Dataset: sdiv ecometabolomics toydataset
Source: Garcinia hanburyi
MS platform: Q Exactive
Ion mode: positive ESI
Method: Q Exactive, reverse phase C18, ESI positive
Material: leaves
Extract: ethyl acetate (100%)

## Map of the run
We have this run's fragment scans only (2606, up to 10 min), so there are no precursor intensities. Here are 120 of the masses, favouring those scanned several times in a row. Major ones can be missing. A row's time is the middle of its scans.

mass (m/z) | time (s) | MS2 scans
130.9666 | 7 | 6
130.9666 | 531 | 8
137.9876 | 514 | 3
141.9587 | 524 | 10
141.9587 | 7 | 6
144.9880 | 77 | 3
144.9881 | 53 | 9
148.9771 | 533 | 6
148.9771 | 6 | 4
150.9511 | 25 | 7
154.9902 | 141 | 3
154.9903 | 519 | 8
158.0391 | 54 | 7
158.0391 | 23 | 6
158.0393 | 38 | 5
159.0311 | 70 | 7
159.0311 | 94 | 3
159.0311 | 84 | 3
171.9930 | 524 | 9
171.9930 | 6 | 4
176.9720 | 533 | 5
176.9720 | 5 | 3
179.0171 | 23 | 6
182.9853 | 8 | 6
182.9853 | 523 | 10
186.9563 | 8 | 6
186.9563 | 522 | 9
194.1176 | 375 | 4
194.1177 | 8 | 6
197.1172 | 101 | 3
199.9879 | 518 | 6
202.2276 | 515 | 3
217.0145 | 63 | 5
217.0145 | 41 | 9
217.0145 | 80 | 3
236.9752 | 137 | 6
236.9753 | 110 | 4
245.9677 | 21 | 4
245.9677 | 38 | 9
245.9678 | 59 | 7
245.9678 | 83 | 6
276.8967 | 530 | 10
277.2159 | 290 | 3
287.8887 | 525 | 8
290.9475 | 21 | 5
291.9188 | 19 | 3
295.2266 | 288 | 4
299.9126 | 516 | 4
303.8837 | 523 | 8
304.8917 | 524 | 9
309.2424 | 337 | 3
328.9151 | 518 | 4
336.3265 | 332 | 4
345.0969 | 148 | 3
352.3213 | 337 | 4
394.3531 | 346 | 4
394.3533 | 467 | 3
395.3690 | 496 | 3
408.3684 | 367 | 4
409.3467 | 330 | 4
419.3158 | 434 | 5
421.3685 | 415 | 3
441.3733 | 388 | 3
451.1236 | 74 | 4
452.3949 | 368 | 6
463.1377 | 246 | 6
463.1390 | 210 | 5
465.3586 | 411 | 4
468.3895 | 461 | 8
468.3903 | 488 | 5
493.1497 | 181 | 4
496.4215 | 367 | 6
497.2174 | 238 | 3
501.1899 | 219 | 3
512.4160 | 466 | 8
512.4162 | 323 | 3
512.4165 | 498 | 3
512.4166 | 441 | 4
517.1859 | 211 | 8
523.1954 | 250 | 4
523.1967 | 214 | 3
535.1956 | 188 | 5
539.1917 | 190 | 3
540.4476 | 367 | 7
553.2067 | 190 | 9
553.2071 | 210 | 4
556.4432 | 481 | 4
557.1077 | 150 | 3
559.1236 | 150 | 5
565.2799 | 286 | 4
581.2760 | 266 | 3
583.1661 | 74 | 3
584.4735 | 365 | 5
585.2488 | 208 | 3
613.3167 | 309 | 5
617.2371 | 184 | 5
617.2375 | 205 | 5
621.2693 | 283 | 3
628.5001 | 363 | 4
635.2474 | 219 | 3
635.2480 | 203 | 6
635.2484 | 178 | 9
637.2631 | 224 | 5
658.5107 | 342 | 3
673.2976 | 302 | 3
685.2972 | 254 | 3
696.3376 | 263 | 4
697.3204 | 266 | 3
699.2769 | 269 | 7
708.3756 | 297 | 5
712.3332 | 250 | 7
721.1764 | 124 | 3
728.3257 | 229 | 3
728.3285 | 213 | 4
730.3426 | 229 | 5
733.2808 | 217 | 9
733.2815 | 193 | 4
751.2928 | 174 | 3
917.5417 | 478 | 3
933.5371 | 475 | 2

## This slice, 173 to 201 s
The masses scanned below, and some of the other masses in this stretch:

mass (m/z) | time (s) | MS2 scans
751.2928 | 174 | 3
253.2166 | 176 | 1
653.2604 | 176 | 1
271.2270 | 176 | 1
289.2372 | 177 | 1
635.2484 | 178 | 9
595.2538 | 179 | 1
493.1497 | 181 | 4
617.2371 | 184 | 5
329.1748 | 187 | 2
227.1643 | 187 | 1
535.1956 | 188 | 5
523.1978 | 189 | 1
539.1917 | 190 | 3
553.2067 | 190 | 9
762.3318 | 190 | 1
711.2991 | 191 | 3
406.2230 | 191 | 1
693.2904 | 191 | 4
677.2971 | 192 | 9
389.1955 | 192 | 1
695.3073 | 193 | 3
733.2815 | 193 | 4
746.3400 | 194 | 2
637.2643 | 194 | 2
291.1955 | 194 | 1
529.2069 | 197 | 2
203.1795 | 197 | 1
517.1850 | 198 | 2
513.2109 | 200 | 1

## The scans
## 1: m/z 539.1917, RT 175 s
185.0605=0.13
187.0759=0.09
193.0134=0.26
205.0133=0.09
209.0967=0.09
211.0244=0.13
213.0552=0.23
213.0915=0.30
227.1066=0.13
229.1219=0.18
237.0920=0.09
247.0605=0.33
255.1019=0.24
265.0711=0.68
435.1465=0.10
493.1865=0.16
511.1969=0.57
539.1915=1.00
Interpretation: Ion C29H31O10+, likely [M+H]+ of C29H30O10; structure open.
Peak assignments:
  539.1915: C29H31O10+ (precursor)
  511.1969: C28H31O9+ (CO lost)
  493.1865: C28H29O8+ (CH2O2 lost)
  435.1465: C25H23O7+ (C4H8O3 lost)
  265.0711: C13H13O6+
  255.1019: C16H15O3+
  247.0605: C13H11O5+
  237.0920: C16H13O2+
  229.1219: C15H17O2+
  227.1066: C15H15O2+
  213.0915: C14H13O2+
  213.0552: C13H9O3+
  211.0244: C9H7O6+
  209.0967: C15H13O+
  193.0134: C9H5O5+
  187.0759: C12H11O2+
  185.0605: C12H9O2+

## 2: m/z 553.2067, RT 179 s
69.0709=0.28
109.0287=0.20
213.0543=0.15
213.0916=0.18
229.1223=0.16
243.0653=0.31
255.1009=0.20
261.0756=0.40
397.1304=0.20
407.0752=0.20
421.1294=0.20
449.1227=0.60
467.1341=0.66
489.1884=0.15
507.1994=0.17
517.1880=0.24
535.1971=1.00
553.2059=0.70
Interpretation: Ion C30H33O10+, likely [M+H]+ of C30H32O10; structure open.
Peak assignments:
  553.2059: C30H33O10+ (precursor)
  535.1971: C30H31O9+ (H2O lost)
  517.1880: C30H29O8+ (2 H2O lost)
  467.1341: C25H23O9+ (C5H10O lost)
  449.1227: C25H21O8+ (C5H12O2 lost)
  421.1294: C24H21O7+ (C6H12O3 lost)
  407.0752: C22H15O8+ (C8H18O2 lost)
  397.1304: C22H21O7+ (C8H12O3 lost)
  261.0756: C14H13O5+
  255.1009: C16H15O3+
  243.0653: C14H11O4+
  229.1223: C15H17O2+
  213.0916: C14H13O2+
  213.0543: C13H9O3+
  109.0287: C6H5O2+
  69.0709: C5H9+

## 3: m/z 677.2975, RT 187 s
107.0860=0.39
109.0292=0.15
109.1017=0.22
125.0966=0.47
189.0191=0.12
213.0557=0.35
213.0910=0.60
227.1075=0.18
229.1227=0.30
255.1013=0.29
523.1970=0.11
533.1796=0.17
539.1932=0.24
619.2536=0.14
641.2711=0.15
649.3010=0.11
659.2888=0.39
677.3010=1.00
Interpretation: Ion C38H45O11+, likely [M+H]+ of C38H44O11; structure open.
Peak assignments:
  677.3010: C38H45O11+ (precursor)
  659.2888: C38H43O10+ (H2O lost)
  649.3010: C37H45O10+ (CO lost)
  619.2536: C35H39O10+ (C3H6O lost)
  539.1932: C29H31O10+ (C9H14O lost)
  533.1796: C30H29O9+ (C8H16O2 lost)
  523.1970: C29H31O9+ (C9H14O2 lost)
  255.1013: C16H15O3+
  229.1227: C15H17O2+
  227.1075: C15H15O2+
  213.0910: C14H13O2+
  213.0557: C13H9O3+
  125.0966: C8H13O+
  109.1017: C8H13+
  109.0292: C6H5O2+
  107.0860: C8H11+

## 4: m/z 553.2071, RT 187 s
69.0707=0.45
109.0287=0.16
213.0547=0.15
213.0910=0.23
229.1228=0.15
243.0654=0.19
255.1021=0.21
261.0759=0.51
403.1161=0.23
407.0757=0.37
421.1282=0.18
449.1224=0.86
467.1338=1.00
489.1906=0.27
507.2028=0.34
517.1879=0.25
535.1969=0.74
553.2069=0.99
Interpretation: Ion formula C30H33O10+; adduct and structure open.
Peak assignments:
  553.2069: C30H33O10+ (precursor)
  535.1969: C30H31O9+ (H2O lost)
  517.1879: C30H29O8+ (2 H2O lost)
  507.2028: C29H31O8+ (CH2O2 lost)
  489.1906: C29H29O7+ (CH2O2 + H2O lost)
  467.1338: C25H23O9+ (C5H10O lost)
  449.1224: C25H21O8+ (C5H12O2 lost)
  421.1282: C24H21O7+ (C6H12O3 lost)
  407.0757: C22H15O8+ (C8H18O2 lost)
  261.0759: C14H13O5+
  255.1021: C16H15O3+
  243.0654: C14H11O4+
  229.1228: C15H17O2+
  213.0910: C14H13O2+
  213.0547: C13H9O3+
  109.0287: C6H5O2+
  69.0707: C5H9+

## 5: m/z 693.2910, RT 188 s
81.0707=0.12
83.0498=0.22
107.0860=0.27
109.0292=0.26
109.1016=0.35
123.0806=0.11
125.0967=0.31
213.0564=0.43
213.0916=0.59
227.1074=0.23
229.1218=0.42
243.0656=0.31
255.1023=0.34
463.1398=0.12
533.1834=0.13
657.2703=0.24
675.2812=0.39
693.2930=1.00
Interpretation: Neutral losses: H2O to 675.2812, 2 H2O to 657.2703. Tentative formulas, best first: C38H45O12+ 0.72. The first would be C38H44O12 as [M+H]+. Assuming C38H45O12+: fragments: 675.2812 C38H43O11+, 657.2703 C38H41O10+, 533.1834 C30H29O9+, 463.1398 C26H23O8+, 255.1023 C16H15O3+, 243.0656 C14H11O4+, 229.1218 C15H17O2+, 227.1074 C15H15O2+, 213.0916 C14H13O2+, 213.0564 C13H9O3+, 125.0967 C8H13O+, 123.0806 C8H11O+, 109.1016 C8H13+, 109.0292 C6H5O2+, 107.0860 C8H11+, 83.0498 C5H7O+, 81.0707 C6H9+. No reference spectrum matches.

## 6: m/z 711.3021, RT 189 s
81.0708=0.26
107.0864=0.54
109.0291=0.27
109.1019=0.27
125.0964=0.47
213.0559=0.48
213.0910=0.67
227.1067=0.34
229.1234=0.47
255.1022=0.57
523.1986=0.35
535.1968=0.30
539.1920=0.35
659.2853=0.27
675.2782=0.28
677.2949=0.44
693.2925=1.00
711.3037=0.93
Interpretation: Neutral losses: H2O to 693.2925. Tentative formulas, best first: C38H47O13+ 0.77. The first would be C38H46O13 as [M+H]+. Assuming C38H47O13+: fragments: 693.2925 C38H45O12+, 675.2782 C38H43O11+, 539.1920 C29H31O10+, 535.1968 C30H31O9+, 523.1986 C29H31O9+, 255.1022 C16H15O3+, 229.1234 C15H17O2+, 227.1067 C15H15O2+, 213.0910 C14H13O2+, 213.0559 C13H9O3+, 125.0964 C8H13O+, 109.1019 C8H13+, 109.0291 C6H5O2+, 107.0864 C8H11+, 81.0708 C6H9+. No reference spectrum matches.

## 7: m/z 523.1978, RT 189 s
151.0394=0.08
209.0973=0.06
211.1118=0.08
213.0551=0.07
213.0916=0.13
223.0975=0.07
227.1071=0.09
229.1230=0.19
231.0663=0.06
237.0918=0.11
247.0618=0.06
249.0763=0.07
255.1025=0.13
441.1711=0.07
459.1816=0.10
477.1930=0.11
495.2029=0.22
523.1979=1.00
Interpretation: Best ion formula, uncertain: C29H31O9+.
Peak assignments:
  523.1979: C29H31O9+ (precursor)
  495.2029: C28H31O8+ (CO lost)
  477.1930: C28H29O7+ (CH2O2 lost)
  459.1816: C28H27O6+ (CH2O2 + H2O lost)
  441.1711: C28H25O5+
  255.1025: C16H15O3+
  249.0763: C13H13O5+
  247.0618: C13H11O5+
  237.0918: C16H13O2+
  231.0663: C13H11O4+
  229.1230: C15H17O2+
  227.1071: C15H15O2+
  223.0975: C12H15O4+
  213.0916: C14H13O2+
  213.0551: C13H9O3+
  211.1118: C15H15O+
  209.0973: C15H13O+
  151.0394: C8H7O3+

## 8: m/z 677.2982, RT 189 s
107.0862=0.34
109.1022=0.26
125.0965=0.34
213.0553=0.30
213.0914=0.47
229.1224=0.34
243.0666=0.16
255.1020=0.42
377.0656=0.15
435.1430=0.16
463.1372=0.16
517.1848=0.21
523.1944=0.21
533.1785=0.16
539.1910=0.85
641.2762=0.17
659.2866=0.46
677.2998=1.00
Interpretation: Best ion formula, uncertain: C38H45O11+.
Peak assignments:
  677.2998: C38H45O11+ (precursor)
  659.2866: C38H43O10+ (H2O lost)
  641.2762: C38H41O9+ (2 H2O lost)
  539.1910: C29H31O10+ (C9H14O lost)
  517.1848: C30H29O8+ (C8H16O3 lost)
  435.1430: C25H23O7+
  377.0656: C21H13O7+
  255.1020: C16H15O3+
  243.0666: C14H11O4+
  229.1224: C15H17O2+
  213.0914: C14H13O2+
  213.0553: C13H9O3+
  125.0965: C8H13O+
  109.1022: C8H13+
  107.0862: C8H11+

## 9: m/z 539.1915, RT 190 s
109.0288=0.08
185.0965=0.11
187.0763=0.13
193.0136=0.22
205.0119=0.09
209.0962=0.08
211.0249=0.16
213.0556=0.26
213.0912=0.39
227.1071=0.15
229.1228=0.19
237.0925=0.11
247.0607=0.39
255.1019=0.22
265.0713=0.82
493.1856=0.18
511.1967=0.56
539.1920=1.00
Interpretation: Ion C29H31O10+, likely [M+H]+ of C29H30O10; structure open.
Peak assignments:
  539.1920: C29H31O10+ (precursor)
  511.1967: C28H31O9+ (CO lost)
  493.1856: C28H29O8+ (CH2O2 lost)
  265.0713: C13H13O6+
  255.1019: C16H15O3+
  247.0607: C13H11O5+
  237.0925: C16H13O2+
  229.1228: C15H17O2+
  227.1071: C15H15O2+
  213.0912: C14H13O2+
  213.0556: C13H9O3+
  211.0249: C9H7O6+
  209.0962: C15H13O+
  193.0136: C9H5O5+
  187.0763: C12H11O2+
  185.0965: C13H13O+
  109.0288: C6H5O2+

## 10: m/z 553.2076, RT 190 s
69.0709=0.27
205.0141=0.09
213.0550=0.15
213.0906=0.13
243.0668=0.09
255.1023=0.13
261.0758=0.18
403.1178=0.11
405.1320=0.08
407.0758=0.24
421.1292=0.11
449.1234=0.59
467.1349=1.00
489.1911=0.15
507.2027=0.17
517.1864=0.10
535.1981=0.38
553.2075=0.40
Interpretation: Ion C30H33O10+, likely [M+H]+ of C30H32O10; structure open.
Peak assignments:
  553.2075: C30H33O10+ (precursor)
  535.1981: C30H31O9+ (H2O lost)
  517.1864: C30H29O8+ (2 H2O lost)
  507.2027: C29H31O8+ (CH2O2 lost)
  489.1911: C29H29O7+ (CH2O2 + H2O lost)
  467.1349: C25H23O9+ (C5H10O lost)
  449.1234: C25H21O8+ (C5H12O2 lost)
  421.1292: C24H21O7+ (C6H12O3 lost)
  407.0758: C22H15O8+ (C8H18O2 lost)
  405.1320: C24H21O6+ (C6H12O4 lost)
  403.1178: C24H19O6+ (C6H14O4 lost)
  261.0758: C14H13O5+
  255.1023: C16H15O3+
  243.0668: C14H11O4+
  213.0906: C14H13O2+
  213.0550: C13H9O3+
  69.0709: C5H9+

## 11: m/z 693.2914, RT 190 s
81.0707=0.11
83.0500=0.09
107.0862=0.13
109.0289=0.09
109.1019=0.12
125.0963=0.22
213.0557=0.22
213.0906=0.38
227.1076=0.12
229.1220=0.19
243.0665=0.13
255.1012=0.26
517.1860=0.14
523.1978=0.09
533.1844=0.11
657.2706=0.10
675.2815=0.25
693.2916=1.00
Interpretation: Neutral losses: H2O to 675.2815, 2 H2O to 657.2706. Tentative formulas, best first: C38H45O12+ 0.70. The first would be C38H44O12 as [M+H]+. Assuming C38H45O12+: assigned product ions: 675.2815 C38H43O11+, 657.2706 C38H41O10+, 533.1844 C30H29O9+, 523.1978 C29H31O9+, 517.1860 C30H29O8+, 255.1012 C16H15O3+, 243.0665 C14H11O4+, 229.1220 C15H17O2+, 227.1076 C15H15O2+, 213.0906 C14H13O2+, 213.0557 C13H9O3+, 125.0963 C8H13O+, 109.1019 C8H13+, 109.0289 C6H5O2+, 107.0862 C8H11+, 83.0500 C5H7O+, 81.0707 C6H9+. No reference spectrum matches.

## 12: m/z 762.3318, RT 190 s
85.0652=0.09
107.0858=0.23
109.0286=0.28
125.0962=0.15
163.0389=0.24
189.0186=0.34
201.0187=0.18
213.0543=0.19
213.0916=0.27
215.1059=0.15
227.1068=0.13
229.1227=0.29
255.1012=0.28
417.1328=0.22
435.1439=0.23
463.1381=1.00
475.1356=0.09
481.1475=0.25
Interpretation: Low-mass fragments fit 107.0858 C8H11+, 85.0652 C5H9O+. No confident formula. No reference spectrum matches.

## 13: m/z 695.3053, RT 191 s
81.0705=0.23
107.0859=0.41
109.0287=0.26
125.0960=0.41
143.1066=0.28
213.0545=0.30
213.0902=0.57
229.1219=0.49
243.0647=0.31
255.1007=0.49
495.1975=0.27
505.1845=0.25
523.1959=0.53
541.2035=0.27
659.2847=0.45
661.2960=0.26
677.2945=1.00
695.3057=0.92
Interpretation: Best ion formula, uncertain: C38H47O12+. This ion alone may not settle the call.
Peak assignments:
  695.3057: C38H47O12+ (precursor)
  677.2945: C38H45O11+ (H2O lost)
  659.2847: C38H43O10+ (2 H2O lost)
  523.1959: C29H31O9+ (C9H16O3 lost)
  505.1845: C29H29O8+ (C9H18O4 lost)
  243.0647: C14H11O4+
  229.1219: C15H17O2+
  213.0545: C13H9O3+
  143.1066: C8H15O2+
  125.0960: C8H13O+
  109.0287: C6H5O2+
  107.0859: C8H11+
  81.0705: C6H9+

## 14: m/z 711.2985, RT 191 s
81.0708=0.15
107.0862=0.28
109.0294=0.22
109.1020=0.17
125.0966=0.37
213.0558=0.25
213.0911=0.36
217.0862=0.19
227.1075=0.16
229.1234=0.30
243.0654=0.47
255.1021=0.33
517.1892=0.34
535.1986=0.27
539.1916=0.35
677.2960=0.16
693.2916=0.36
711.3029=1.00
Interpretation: Neutral losses: H2O to 693.2916. Low-mass fragments fit 125.0966 C8H13O+, 109.1020 C8H13+, 109.0294 C6H5O2+, 107.0862 C8H11+, 81.0708 C6H9+. Tentative formulas, best first: C38H47O13+ 0.41; C33H47N2O15+ 0.14. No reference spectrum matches.

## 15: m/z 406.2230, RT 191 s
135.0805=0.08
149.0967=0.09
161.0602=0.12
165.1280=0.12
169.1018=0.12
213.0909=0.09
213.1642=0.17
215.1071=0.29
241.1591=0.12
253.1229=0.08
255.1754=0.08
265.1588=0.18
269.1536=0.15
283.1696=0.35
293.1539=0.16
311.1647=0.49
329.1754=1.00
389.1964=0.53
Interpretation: Ion C22H32NO6+, likely [M+NH4]+ of C22H28O6; structure open.
Candidates for C22H28O6 [M+NH4]+, with the chance of each:
  CC(=O)OC1CC(=O)C2(C)C(CCC34OC3C3=C(C)C(=O)OC3CC42)C1(C)C (in silico) 14%
  C=C1C(=O)C23OC2C1CCC(=O)C1(C)CCC(OC(C)=O)C(C)(C)C1CC3=O 10%
  not listed 76%
Peak assignments:
  389.1964: C22H29O6+ (NH3 lost)
  329.1754: C20H25O4+ (C2H7NO2 lost)
  311.1647: C20H23O3+
  293.1539: C20H21O2+
  283.1696: C19H23O2+ (C3H9NO4 lost)
  269.1536: C18H21O2+ (C4H11NO4 lost)
  265.1588: C19H21O+
  255.1754: C18H23O+ (C4H9NO5 lost)
  241.1591: C17H21O+ (C5H11NO5 lost)
  215.1071: C14H15O2+ (C8H17NO4 lost)
  213.1642: C16H21+ (C6H11NO6 lost)
  213.0909: C14H13O2+ (C8H19NO4 lost)
  169.1018: C13H13+
  165.1280: C11H17O+
  161.0602: C10H9O2+
  149.0967: C10H13O+
  135.0805: C9H11O+

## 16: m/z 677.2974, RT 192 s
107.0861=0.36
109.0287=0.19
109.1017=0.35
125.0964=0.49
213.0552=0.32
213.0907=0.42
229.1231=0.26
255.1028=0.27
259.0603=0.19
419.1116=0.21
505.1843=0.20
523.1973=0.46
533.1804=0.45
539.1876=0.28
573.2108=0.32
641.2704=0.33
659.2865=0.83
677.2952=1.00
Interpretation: Best ion formula, uncertain: C38H45O11+.
Peak assignments:
  677.2952: C38H45O11+ (precursor)
  659.2865: C38H43O10+ (H2O lost)
  573.2108: C33H33O9+ (C5H12O2 lost)
  533.1804: C30H29O9+ (C8H16O2 lost)
  523.1973: C29H31O9+ (C9H14O2 lost)
  505.1843: C29H29O8+ (C9H16O3 lost)
  419.1116: C24H19O7+
  259.0603: C14H11O5+
  255.1028: C16H15O3+
  229.1231: C15H17O2+
  213.0907: C14H13O2+
  213.0552: C13H9O3+
  125.0964: C8H13O+
  109.1017: C8H13+
  109.0287: C6H5O2+
  107.0861: C8H11+

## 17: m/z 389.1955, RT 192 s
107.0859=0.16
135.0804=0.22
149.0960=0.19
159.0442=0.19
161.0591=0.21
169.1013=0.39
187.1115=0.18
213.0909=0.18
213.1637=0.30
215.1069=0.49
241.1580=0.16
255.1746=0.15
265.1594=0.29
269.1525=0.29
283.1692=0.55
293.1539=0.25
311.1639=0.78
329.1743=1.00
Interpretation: Elutes with scan 15, and together they fit one molecule, C22H28O6, as [M+NH4]+ there and [M+H]+ here. That would make the ion C22H29O6+.
Candidates for C22H28O6 [M+H]+, with the chance of each:
  CC(=O)OC1CC(=O)C2(C)C(CCC34OC3C3=C(C)C(=O)OC3CC42)C1(C)C (in silico) 8%
  CC(=O)OC1C(=O)CC2(C)C(CCC34OC3C3=C(C)C(=O)OC3CC24)C1(C)C (in silico) 3%
  not listed 89%
Peak assignments:
  329.1743: C20H25O4+ (C2H4O2 lost)
  311.1639: C20H23O3+ (C2H6O3 lost)
  293.1539: C20H21O2+
  283.1692: C19H23O2+ (C3H6O4 lost)
  265.1594: C19H21O+ (C3H8O5 lost)
  255.1746: C18H23O+ (C4H6O5 lost)
  241.1580: C17H21O+ (C5H8O5 lost)
  215.1069: C14H15O2+ (C8H14O4 lost)
  213.1637: C16H21+ (C6H8O6 lost)
  213.0909: C14H13O2+ (C8H16O4 lost)
  187.1115: C13H15O+
  169.1013: C13H13+
  161.0591: C10H9O2+
  159.0442: C10H7O2+
  149.0960: C10H13O+
  135.0804: C9H11O+
  107.0859: C8H11+

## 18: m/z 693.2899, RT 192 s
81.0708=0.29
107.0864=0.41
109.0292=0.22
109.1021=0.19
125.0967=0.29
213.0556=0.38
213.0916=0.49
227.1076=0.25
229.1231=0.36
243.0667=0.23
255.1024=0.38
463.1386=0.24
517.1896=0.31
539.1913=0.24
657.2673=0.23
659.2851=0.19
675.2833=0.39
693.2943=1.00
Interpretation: Best ion formula, uncertain: C38H45O12+. This ion alone may not settle the call.
Peak assignments:
  693.2943: C38H45O12+ (precursor)
  675.2833: C38H43O11+ (H2O lost)
  657.2673: C38H41O10+ (2 H2O lost)
  539.1913: C29H31O10+ (C9H14O2 lost)
  517.1896: C30H29O8+ (C8H16O4 lost)
  463.1386: C26H23O8+
  255.1024: C16H15O3+
  243.0667: C14H11O4+
  229.1231: C15H17O2+
  227.1076: C15H15O2+
  213.0916: C14H13O2+
  213.0556: C13H9O3+
  125.0967: C8H13O+
  109.1021: C8H13+
  109.0292: C6H5O2+
  107.0864: C8H11+
  81.0708: C6H9+

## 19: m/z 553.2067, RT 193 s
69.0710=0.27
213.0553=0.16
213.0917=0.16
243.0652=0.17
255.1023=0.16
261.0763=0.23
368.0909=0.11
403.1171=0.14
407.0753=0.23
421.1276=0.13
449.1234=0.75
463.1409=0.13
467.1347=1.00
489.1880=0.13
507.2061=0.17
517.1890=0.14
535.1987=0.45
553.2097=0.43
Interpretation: Ion formula C30H33O10+; adduct and structure open.
Peak assignments:
  553.2097: C30H33O10+ (precursor)
  535.1987: C30H31O9+ (H2O lost)
  517.1890: C30H29O8+ (2 H2O lost)
  467.1347: C25H23O9+ (C5H10O lost)
  463.1409: C26H23O8+ (C4H10O2 lost)
  449.1234: C25H21O8+ (C5H12O2 lost)
  421.1276: C24H21O7+ (C6H12O3 lost)
  407.0753: C22H15O8+ (C8H18O2 lost)
  403.1171: C24H19O6+ (C6H14O4 lost)
  368.0909: C20H16O7+•
  261.0763: C14H13O5+
  255.1023: C16H15O3+
  243.0652: C14H11O4+
  213.0917: C14H13O2+
  213.0553: C13H9O3+
  69.0710: C5H9+

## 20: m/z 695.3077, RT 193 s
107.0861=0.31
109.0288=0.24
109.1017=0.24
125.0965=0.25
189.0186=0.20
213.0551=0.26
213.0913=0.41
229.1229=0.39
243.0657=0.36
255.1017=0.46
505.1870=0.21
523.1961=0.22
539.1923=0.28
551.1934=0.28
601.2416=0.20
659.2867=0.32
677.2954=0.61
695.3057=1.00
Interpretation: Best ion formula, uncertain: C38H47O12+. This ion alone may not settle the call.
Peak assignments:
  695.3057: C38H47O12+ (precursor)
  677.2954: C38H45O11+ (H2O lost)
  659.2867: C38H43O10+ (2 H2O lost)
  601.2416: C35H37O9+
  551.1934: C30H31O10+ (C8H16O2 lost)
  539.1923: C29H31O10+ (C9H16O2 lost)
  523.1961: C29H31O9+ (C9H16O3 lost)
  505.1870: C29H29O8+ (C9H18O4 lost)
  255.1017: C16H15O3+
  243.0657: C14H11O4+
  229.1229: C15H17O2+
  213.0913: C14H13O2+
  213.0551: C13H9O3+
  125.0965: C8H13O+
  109.1017: C8H13+
  109.0288: C6H5O2+
  107.0861: C8H11+

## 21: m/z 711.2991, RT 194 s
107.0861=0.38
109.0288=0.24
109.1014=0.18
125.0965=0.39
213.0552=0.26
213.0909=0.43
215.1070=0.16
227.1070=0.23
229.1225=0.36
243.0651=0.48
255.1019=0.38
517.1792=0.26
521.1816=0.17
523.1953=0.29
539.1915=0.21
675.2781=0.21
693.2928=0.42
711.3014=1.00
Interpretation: Neutral losses: H2O to 693.2928, 2 H2O to 675.2781. Low-mass fragments fit 125.0965 C8H13O+, 109.1014 C8H13+, 109.0288 C6H5O2+, 107.0861 C8H11+. Tentative formulas, best first: C31H52O16P+ 0.22; C38H47O13+ 0.12. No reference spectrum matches.

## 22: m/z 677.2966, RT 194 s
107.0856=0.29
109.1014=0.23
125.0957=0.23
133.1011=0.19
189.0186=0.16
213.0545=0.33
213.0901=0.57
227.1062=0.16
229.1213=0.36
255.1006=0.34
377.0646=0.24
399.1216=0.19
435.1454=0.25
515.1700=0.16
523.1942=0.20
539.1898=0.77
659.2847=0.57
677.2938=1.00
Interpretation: Ion C38H45O11+, likely [M+H]+ of C38H44O11; structure open.
Peak assignments:
  677.2938: C38H45O11+ (precursor)
  659.2847: C38H43O10+ (H2O lost)
  539.1898: C29H31O10+ (C9H14O lost)
  515.1700: C30H27O8+ (C8H18O3 lost)
  435.1454: C25H23O7+
  399.1216: C25H19O5+
  377.0646: C21H13O7+
  227.1062: C15H15O2+
  213.0545: C13H9O3+
  133.1011: C10H13+
  125.0957: C8H13O+
  109.1014: C8H13+
  107.0856: C8H11+

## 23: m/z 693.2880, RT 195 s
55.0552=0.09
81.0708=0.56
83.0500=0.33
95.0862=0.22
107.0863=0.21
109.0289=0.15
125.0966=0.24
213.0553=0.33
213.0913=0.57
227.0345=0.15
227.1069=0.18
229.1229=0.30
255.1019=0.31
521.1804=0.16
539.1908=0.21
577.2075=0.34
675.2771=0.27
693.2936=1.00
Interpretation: Neutral losses: H2O to 675.2771. Tentative formulas, best first: C36H44F3O10+ 0.64; C33H45N2O14+ 0.24. The first would be C36H43F3O10 as [M+H]+. Assuming C36H44F3O10+: assigned product ions: 675.2771 C36H42F3O9+, 227.1069 C15H15O2+, 213.0913 C14H13O2+, 125.0966 C8H13O+, 95.0862 C7H11+, 83.0500 C5H7O+, 81.0708 C6H9+, 55.0552 C4H7+. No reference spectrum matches.

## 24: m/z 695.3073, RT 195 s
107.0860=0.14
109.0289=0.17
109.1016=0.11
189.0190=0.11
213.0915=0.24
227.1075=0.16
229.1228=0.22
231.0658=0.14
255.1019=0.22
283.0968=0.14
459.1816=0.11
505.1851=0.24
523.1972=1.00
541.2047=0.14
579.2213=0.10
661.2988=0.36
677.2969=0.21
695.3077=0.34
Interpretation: Best ion formula, uncertain: C38H47O12+. This ion alone may not settle the call.
Peak assignments:
  695.3077: C38H47O12+ (precursor)
  677.2969: C38H45O11+ (H2O lost)
  579.2213: C32H35O10+ (C6H12O2 lost)
  523.1972: C29H31O9+ (C9H16O3 lost)
  505.1851: C29H29O8+ (C9H18O4 lost)
  459.1816: C28H27O6+
  283.0968: C17H15O4+
  255.1019: C16H15O3+
  231.0658: C13H11O4+
  229.1228: C15H17O2+
  227.1075: C15H15O2+
  213.0915: C14H13O2+
  109.1016: C8H13+
  109.0289: C6H5O2+
  107.0860: C8H11+

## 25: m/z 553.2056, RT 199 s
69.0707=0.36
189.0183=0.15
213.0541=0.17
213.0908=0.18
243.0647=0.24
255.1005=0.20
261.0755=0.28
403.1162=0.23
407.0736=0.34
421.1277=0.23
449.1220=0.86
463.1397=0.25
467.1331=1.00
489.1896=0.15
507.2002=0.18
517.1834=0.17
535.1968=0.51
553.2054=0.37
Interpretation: Ion C30H33O10+, likely [M+H]+ of C30H32O10; structure open.
Peak assignments:
  553.2054: C30H33O10+ (precursor)
  535.1968: C30H31O9+ (H2O lost)
  507.2002: C29H31O8+ (CH2O2 lost)
  489.1896: C29H29O7+ (CH2O2 + H2O lost)
  467.1331: C25H23O9+ (C5H10O lost)
  463.1397: C26H23O8+ (C4H10O2 lost)
  449.1220: C25H21O8+ (C5H12O2 lost)
  421.1277: C24H21O7+ (C6H12O3 lost)
  261.0755: C14H13O5+
  243.0647: C14H11O4+
  213.0908: C14H13O2+
  213.0541: C13H9O3+
  69.0707: C5H9+

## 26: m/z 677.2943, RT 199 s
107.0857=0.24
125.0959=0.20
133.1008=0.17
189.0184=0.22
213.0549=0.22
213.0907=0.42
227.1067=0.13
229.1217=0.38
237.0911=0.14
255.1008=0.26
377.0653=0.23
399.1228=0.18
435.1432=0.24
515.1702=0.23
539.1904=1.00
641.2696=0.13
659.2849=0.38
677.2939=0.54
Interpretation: Best ion formula, uncertain: C38H45O11+.
Peak assignments:
  677.2939: C38H45O11+ (precursor)
  659.2849: C38H43O10+ (H2O lost)
  539.1904: C29H31O10+ (C9H14O lost)
  515.1702: C30H27O8+ (C8H18O3 lost)
  435.1432: C25H23O7+
  399.1228: C25H19O5+
  377.0653: C21H13O7+
  255.1008: C16H15O3+
  237.0911: C16H13O2+
  229.1217: C15H17O2+
  227.1067: C15H15O2+
  213.0907: C14H13O2+
  213.0549: C13H9O3+
  133.1008: C10H13+
  125.0959: C8H13O+
  107.0857: C8H11+

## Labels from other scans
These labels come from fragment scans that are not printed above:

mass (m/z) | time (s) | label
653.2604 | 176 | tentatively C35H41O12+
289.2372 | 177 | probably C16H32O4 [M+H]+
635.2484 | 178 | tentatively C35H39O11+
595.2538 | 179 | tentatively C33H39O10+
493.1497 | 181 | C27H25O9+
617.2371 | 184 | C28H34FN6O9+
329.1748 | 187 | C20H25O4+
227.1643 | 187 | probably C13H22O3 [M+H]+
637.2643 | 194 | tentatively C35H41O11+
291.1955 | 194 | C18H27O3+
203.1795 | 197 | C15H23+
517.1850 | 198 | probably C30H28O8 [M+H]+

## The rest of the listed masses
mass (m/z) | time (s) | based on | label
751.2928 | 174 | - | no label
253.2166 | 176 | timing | probably [M+H-2H2O]+ of the molecule that gives 289.2372 (C16H32O4)
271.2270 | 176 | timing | probably [M+H-H2O]+ of the molecule that gives 289.2372 (C16H32O4)
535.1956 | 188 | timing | probably [M+H-H2O]+ of the molecule that gives 553.2067 (C30H32O10)
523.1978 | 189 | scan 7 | tentatively C29H31O9+
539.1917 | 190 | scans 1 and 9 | probably C29H30O10 [M+H]+
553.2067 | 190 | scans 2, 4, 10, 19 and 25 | probably C30H32O10 [M+H]+
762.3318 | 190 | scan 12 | no label
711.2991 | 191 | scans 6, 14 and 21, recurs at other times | no label (perhaps background, or a peak's tail)
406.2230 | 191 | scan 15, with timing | probably [M+NH4]+ of the molecule that gives 389.1955 (C22H28O6)
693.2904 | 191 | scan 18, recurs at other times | tentatively C38H45O12+ (perhaps background, or a peak's tail)
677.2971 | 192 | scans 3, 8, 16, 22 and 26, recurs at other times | probably C38H44O11 [M+H]+ (perhaps background, or a peak's tail)
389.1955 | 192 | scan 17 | probably C22H28O6 [M+H]+
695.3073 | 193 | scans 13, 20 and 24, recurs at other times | tentatively C38H47O12+ (perhaps background, or a peak's tail)
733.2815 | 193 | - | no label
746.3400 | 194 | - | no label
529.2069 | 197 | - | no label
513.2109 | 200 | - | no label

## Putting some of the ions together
- At 177 s, 3 masses probably come from one molecule, C16H32O4: 289.2372 [M+H]+, 271.2270 [M+H-H2O]+ and 253.2166 [M+H-2H2O]+.
- At 190 s, 2 masses probably come from one molecule, C30H32O10: 553.2067 [M+H]+ and 535.1956 [M+H-H2O]+.
- At 192 s, 2 masses probably come from one molecule, C22H28O6: 389.1955 [M+H]+ and 406.2230 [M+NH4]+.